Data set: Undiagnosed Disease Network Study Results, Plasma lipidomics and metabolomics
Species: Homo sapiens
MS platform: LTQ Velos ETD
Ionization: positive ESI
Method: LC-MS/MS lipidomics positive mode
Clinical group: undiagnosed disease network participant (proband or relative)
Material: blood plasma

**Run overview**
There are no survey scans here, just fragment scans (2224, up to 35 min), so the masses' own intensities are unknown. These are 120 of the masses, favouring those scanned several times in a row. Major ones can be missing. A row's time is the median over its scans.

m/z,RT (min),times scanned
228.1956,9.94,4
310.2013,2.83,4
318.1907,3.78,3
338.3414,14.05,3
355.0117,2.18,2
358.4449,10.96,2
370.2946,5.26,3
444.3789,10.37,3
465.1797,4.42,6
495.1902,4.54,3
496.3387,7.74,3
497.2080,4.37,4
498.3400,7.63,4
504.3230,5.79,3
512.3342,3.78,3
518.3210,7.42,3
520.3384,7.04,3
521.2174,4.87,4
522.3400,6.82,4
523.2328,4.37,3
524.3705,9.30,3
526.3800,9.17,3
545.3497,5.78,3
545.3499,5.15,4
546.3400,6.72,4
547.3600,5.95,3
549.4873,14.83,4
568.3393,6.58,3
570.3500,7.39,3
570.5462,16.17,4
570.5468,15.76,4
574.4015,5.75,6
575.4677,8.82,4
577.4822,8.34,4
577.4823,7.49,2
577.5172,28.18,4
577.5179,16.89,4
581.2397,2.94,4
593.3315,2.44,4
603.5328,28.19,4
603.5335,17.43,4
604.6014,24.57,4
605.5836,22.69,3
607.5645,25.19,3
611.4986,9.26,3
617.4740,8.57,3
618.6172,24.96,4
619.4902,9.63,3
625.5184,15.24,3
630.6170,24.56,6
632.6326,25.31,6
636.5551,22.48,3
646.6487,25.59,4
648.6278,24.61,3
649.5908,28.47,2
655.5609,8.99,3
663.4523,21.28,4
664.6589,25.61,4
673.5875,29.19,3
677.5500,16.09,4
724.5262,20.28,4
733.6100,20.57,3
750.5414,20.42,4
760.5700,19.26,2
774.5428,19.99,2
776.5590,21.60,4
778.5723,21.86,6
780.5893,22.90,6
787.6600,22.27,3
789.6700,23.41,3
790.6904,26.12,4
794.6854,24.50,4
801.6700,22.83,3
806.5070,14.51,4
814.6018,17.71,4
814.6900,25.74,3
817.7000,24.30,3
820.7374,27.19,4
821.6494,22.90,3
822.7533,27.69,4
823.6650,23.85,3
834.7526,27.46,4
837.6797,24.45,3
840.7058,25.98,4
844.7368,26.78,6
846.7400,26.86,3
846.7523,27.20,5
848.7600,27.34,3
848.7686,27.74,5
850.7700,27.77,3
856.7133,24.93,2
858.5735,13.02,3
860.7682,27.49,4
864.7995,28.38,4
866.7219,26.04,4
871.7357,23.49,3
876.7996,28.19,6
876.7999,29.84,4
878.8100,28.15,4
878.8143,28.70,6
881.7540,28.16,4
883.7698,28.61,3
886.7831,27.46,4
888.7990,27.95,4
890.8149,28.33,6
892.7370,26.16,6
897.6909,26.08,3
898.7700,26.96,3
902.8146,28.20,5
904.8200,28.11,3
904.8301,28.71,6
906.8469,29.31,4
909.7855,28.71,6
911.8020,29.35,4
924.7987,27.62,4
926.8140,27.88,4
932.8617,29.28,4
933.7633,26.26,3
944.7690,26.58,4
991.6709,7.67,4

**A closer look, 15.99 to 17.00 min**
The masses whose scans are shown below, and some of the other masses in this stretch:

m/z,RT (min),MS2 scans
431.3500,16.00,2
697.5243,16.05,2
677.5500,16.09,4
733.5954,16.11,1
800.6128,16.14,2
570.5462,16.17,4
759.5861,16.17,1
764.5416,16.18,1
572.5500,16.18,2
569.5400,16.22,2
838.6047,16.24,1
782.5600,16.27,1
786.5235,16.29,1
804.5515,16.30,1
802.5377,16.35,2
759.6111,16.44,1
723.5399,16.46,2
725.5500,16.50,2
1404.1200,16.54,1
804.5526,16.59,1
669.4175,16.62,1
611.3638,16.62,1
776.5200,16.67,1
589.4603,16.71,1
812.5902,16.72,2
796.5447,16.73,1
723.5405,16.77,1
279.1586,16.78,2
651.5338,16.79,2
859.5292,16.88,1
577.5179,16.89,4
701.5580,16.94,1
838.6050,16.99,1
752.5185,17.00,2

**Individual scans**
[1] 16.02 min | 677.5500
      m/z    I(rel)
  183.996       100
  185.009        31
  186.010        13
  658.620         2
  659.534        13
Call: Best ion formula, uncertain: C37H76N2O6P+. What was isolated is the M+2 isotope of that ion.

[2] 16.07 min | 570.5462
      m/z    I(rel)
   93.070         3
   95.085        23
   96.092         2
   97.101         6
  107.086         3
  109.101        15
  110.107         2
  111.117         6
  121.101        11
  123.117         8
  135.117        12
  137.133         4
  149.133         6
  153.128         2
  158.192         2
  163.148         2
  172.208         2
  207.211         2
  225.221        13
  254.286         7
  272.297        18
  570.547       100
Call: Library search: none. No formula scored well. By mass alone: 163.148 C12H19+, 153.128 C10H17O+, 149.133 C11H17+, 137.133 C10H17+, 135.117 C10H15+, 123.117 C9H15+, 121.101 C9H13+, 111.117 C8H15+, 109.101 C8H13+, 107.086 C8H11+, 97.101 C7H13+, 95.085 C7H11+, 93.070 C7H9+.

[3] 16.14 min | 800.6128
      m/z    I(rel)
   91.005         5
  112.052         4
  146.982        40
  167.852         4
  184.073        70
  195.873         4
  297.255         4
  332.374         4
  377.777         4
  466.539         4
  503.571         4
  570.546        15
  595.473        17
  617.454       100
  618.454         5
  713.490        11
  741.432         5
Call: Likely formula C45H86NO8P ([M+H]+, ion C45H87NO8P+). This scan alone may not settle the call.
Assigned peaks:
- 184.073 = C5H15NO4P+
- 570.546 = C35H72NO4+
- 595.473 = C35H66NO4P+•
- 617.454 = C34H66O7P+

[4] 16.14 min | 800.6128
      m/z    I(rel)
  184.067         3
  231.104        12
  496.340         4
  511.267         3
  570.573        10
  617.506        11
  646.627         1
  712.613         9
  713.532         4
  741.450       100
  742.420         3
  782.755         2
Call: Best ion formula, uncertain: C45H87NO8P+. This scan alone may not settle the call. Some main peaks are unassigned, so the spectrum may be mixed.

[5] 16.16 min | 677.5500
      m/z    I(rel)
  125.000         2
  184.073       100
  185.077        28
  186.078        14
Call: Best ion formula, uncertain: C37H76N2O6P+. What was isolated is the M+2 isotope of that ion.

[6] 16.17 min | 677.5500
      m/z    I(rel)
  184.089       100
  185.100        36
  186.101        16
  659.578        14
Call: Best ion formula, uncertain: C37H76N2O6P+. What was isolated is the M+2 isotope of that ion.

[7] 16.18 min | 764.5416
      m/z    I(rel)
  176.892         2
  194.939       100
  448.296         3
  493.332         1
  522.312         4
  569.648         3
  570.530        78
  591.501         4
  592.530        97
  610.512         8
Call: Best ion formula, uncertain: C40H79NO10P+. This scan alone may not settle the call.
Assigned peaks:
- 592.530 = C37H70NO4+

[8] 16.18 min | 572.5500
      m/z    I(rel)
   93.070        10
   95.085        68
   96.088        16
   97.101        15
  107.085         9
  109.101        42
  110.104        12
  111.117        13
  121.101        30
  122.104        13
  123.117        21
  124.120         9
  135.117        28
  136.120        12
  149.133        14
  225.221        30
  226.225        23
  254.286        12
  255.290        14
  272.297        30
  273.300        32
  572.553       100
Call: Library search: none. No formula scored well. By mass alone: 149.133 C11H17+, 135.117 C10H15+, 123.117 C9H15+, 121.101 C9H13+, 111.117 C8H15+, 109.101 C8H13+, 107.085 C8H11+, 97.101 C7H13+, 95.085 C7H11+, 93.070 C7H9+.

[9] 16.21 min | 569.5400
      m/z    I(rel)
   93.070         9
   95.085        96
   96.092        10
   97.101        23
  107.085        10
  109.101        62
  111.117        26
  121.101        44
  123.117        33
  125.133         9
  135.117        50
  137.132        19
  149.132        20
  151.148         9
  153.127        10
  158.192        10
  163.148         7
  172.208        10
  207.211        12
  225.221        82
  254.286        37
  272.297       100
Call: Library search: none. No formula scored well. By mass alone: 163.148 C12H19+, 153.127 C10H17O+, 151.148 C11H19+, 149.132 C11H17+, 137.132 C10H17+, 135.117 C10H15+, 125.133 C9H17+, 123.117 C9H15+, 121.101 C9H13+, 111.117 C8H15+, 109.101 C8H13+, 107.085 C8H11+, 97.101 C7H13+, 95.085 C7H11+, 93.070 C7H9+.

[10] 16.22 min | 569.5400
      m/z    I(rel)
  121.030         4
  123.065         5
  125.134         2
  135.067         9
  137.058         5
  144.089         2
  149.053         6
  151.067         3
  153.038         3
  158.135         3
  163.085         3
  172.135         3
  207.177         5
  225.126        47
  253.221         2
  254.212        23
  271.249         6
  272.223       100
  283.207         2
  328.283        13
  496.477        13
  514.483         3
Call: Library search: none. No formula scored well. By mass alone: 135.067 C6H7N4+, 123.065 C4H11O4+.

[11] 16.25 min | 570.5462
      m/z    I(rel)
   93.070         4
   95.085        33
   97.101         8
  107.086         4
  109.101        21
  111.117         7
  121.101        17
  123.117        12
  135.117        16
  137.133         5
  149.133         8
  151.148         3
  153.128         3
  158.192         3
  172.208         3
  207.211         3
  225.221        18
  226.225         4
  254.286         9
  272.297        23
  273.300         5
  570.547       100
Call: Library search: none. No formula scored well. By mass alone: 153.128 C10H17O+, 151.148 C11H19+, 149.133 C11H17+, 137.133 C10H17+, 135.117 C10H15+, 123.117 C9H15+, 121.101 C9H13+, 111.117 C8H15+, 109.101 C8H13+, 107.086 C8H11+, 97.101 C7H13+, 95.085 C7H11+, 93.070 C7H9+.

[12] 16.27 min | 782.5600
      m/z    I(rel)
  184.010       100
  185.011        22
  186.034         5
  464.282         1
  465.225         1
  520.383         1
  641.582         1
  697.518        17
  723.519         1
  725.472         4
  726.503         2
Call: Best ion formula, uncertain: C44H79NO8P+. What was isolated is the M+2 isotope of that ion.

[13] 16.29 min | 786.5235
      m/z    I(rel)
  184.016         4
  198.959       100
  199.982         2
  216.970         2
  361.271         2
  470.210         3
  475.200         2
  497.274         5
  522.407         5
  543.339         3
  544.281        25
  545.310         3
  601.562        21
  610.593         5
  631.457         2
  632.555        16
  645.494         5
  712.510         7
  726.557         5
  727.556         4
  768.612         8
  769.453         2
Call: Best ion formula, uncertain: C40H78NNaO10P+. This ion alone may not settle the call.

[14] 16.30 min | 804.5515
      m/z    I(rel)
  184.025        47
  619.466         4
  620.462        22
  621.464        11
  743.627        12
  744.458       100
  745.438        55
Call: Best ion formula, uncertain: C46H79NO8P+. Some main peaks are unassigned, so the spectrum may be mixed.

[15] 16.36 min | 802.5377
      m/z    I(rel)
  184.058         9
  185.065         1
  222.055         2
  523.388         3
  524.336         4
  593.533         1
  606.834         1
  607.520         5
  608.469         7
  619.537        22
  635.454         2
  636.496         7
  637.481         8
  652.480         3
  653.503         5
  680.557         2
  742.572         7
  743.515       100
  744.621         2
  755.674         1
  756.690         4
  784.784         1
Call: Best ion formula, uncertain: C44H78NNaO8P+. This scan alone may not settle the call.

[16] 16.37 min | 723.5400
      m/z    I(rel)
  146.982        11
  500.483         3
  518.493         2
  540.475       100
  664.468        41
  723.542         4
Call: A weak lead: SM 34:2;O2, C39H77N2O6P, [M+Na]+.
Assigned peaks:
- 146.982 = C2H5NaO4P+
- 664.468 = C36H68NNaO6P+ (loss of C3H9N)
- 723.542 = precursor

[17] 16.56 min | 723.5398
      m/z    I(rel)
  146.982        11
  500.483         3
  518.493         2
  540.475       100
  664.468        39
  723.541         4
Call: A weak lead: SM 34:2;O2, C39H77N2O6P, [M+Na]+.
Assigned peaks:
- 146.982 = C2H5NaO4P+
- 664.468 = C36H68NNaO6P+ (loss of C3H9N)
- 723.541 = precursor

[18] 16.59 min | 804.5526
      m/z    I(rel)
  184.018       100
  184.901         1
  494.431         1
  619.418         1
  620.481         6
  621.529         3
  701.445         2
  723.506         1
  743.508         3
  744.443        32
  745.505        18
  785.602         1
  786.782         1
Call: Best ion formula, uncertain: C46H79NO8P+. This scan alone may not settle the call. Some main peaks are unassigned, so the spectrum may be mixed.

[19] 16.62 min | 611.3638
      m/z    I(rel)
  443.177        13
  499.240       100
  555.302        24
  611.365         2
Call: Best ion formula, uncertain: C40H52O3P+. Likely class: Benzene and substituted derivatives.
Assigned peaks:
- 443.177 = C28H28O3P+
- 499.240 = C32H36O3P+
- 555.302 = C36H44O3P+ (loss of C4H8)
- 611.365 = precursor
Structure candidates for C40H51O3P [M+H]+, most likely first:
- CC(C)(C)c1ccc(OP(Oc2ccc(-c3ccccc3)cc2)Oc2ccc(C(C)(C)C)cc2C(C)(C)C)c(C(C)(C)C)c1 (in silico): 10%
- not listed: 90%

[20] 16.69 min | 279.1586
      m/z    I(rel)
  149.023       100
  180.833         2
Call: Likely formula C16H22O4 ([M+H]+, ion C16H23O4+). Likely class: Benzene and substituted derivatives. This scan alone may not settle the call.
Assigned peaks:
- 149.023 = C8H5O3+
Structure candidates for C16H22O4 [M+H]+, most likely first:
- Dibutyl phthalate, CCCCOC(=O)c1ccccc1C(=O)OCCCC: 25%
- Diisobutyl phthalate, CC(C)COC(=O)c1ccccc1C(=O)OCC(C)C: 5%
- Octyl hydrogen phthalate, CCCCCCCCOC(=O)c1ccccc1C(=O)O: 4%
- not listed: 66%

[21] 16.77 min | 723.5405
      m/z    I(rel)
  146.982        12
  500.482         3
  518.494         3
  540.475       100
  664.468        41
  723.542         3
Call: A weak lead: SM 34:2;O2, C39H77N2O6P, [M+Na]+.
Assigned peaks:
- 146.982 = C2H5NaO4P+
- 664.468 = C36H68NNaO6P+ (loss of C3H9N)
- 723.542 = precursor

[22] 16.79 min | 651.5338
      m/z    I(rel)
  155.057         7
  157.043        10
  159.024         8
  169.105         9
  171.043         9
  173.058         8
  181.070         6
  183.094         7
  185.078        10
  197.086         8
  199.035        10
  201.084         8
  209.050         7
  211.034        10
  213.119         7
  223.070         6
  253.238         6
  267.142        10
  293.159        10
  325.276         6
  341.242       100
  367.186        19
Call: Ion formula C43H71O4+; adduct and structure open. This scan alone may not settle the call. Some main peaks are unassigned, so the spectrum may be mixed.

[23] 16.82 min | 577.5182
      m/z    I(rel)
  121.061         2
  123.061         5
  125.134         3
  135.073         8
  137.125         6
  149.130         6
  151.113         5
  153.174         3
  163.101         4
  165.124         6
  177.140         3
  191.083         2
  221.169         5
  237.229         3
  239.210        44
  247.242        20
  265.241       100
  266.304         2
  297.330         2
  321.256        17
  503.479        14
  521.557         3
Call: Best ion formula, uncertain: C37H69O4+.

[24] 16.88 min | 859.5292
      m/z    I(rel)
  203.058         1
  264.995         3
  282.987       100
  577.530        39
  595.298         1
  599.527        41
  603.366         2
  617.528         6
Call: Best ion formula, uncertain: C43H81NaO13P+. This scan alone may not settle the call.

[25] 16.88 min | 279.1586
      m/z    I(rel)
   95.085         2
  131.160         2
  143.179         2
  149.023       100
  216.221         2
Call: Likely formula C16H22O4 ([M+H]+, ion C16H23O4+).
Assigned peaks:
- 149.023 = C8H5O3+

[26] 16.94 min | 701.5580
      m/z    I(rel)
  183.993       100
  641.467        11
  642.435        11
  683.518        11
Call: Best ion formula, uncertain: C39H78N2O6P+. This scan alone may not settle the call.

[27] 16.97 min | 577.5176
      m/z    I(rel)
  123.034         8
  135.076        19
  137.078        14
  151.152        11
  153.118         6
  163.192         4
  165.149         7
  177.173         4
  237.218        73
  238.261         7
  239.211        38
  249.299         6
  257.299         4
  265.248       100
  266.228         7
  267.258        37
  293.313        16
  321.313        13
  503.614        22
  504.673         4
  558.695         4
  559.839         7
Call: Ion formula C37H69O4+; adduct and structure open. This scan alone may not settle the call.

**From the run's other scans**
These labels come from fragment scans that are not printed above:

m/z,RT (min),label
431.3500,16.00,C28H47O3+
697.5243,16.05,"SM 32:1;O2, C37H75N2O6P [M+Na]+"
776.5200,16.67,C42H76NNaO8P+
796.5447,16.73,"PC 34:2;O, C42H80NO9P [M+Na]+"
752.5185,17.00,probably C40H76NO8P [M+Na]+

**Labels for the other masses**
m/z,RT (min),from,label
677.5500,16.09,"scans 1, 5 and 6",perhaps an isotope peak of C37H76N2O6P+
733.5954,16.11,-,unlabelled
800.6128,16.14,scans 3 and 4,probably C45H86NO8P [M+H]+
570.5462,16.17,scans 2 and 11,unlabelled
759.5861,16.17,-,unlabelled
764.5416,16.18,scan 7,tentatively C40H79NO10P+
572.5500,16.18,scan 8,unlabelled
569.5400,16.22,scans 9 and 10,unlabelled
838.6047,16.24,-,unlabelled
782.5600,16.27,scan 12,perhaps an isotope peak of C44H79NO8P+
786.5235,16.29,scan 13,tentatively C40H78NNaO10P+
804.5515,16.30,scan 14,tentatively C46H79NO8P+ (the spectrum may be mixed)
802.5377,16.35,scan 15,tentatively C44H78NNaO8P+
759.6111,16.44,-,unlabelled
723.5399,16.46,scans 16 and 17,"tentatively SM 34:2;O2, C39H77N2O6P [M+Na]+"
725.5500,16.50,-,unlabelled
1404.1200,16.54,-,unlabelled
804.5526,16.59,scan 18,tentatively C46H79NO8P+ (the spectrum may be mixed)
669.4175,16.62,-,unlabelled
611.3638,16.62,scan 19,tentatively C40H52O3P+
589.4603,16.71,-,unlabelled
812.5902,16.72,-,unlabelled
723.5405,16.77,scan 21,"tentatively SM 34:2;O2, C39H77N2O6P [M+Na]+"
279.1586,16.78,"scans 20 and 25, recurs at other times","probably C16H22O4 [M+H]+ (perhaps background, or a peak's tail)"
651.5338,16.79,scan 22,probably C43H71O4+ (the spectrum may be mixed)
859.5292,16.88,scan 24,tentatively C43H81NaO13P+
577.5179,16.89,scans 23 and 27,tentatively C37H69O4+
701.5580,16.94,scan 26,tentatively C39H78N2O6P+
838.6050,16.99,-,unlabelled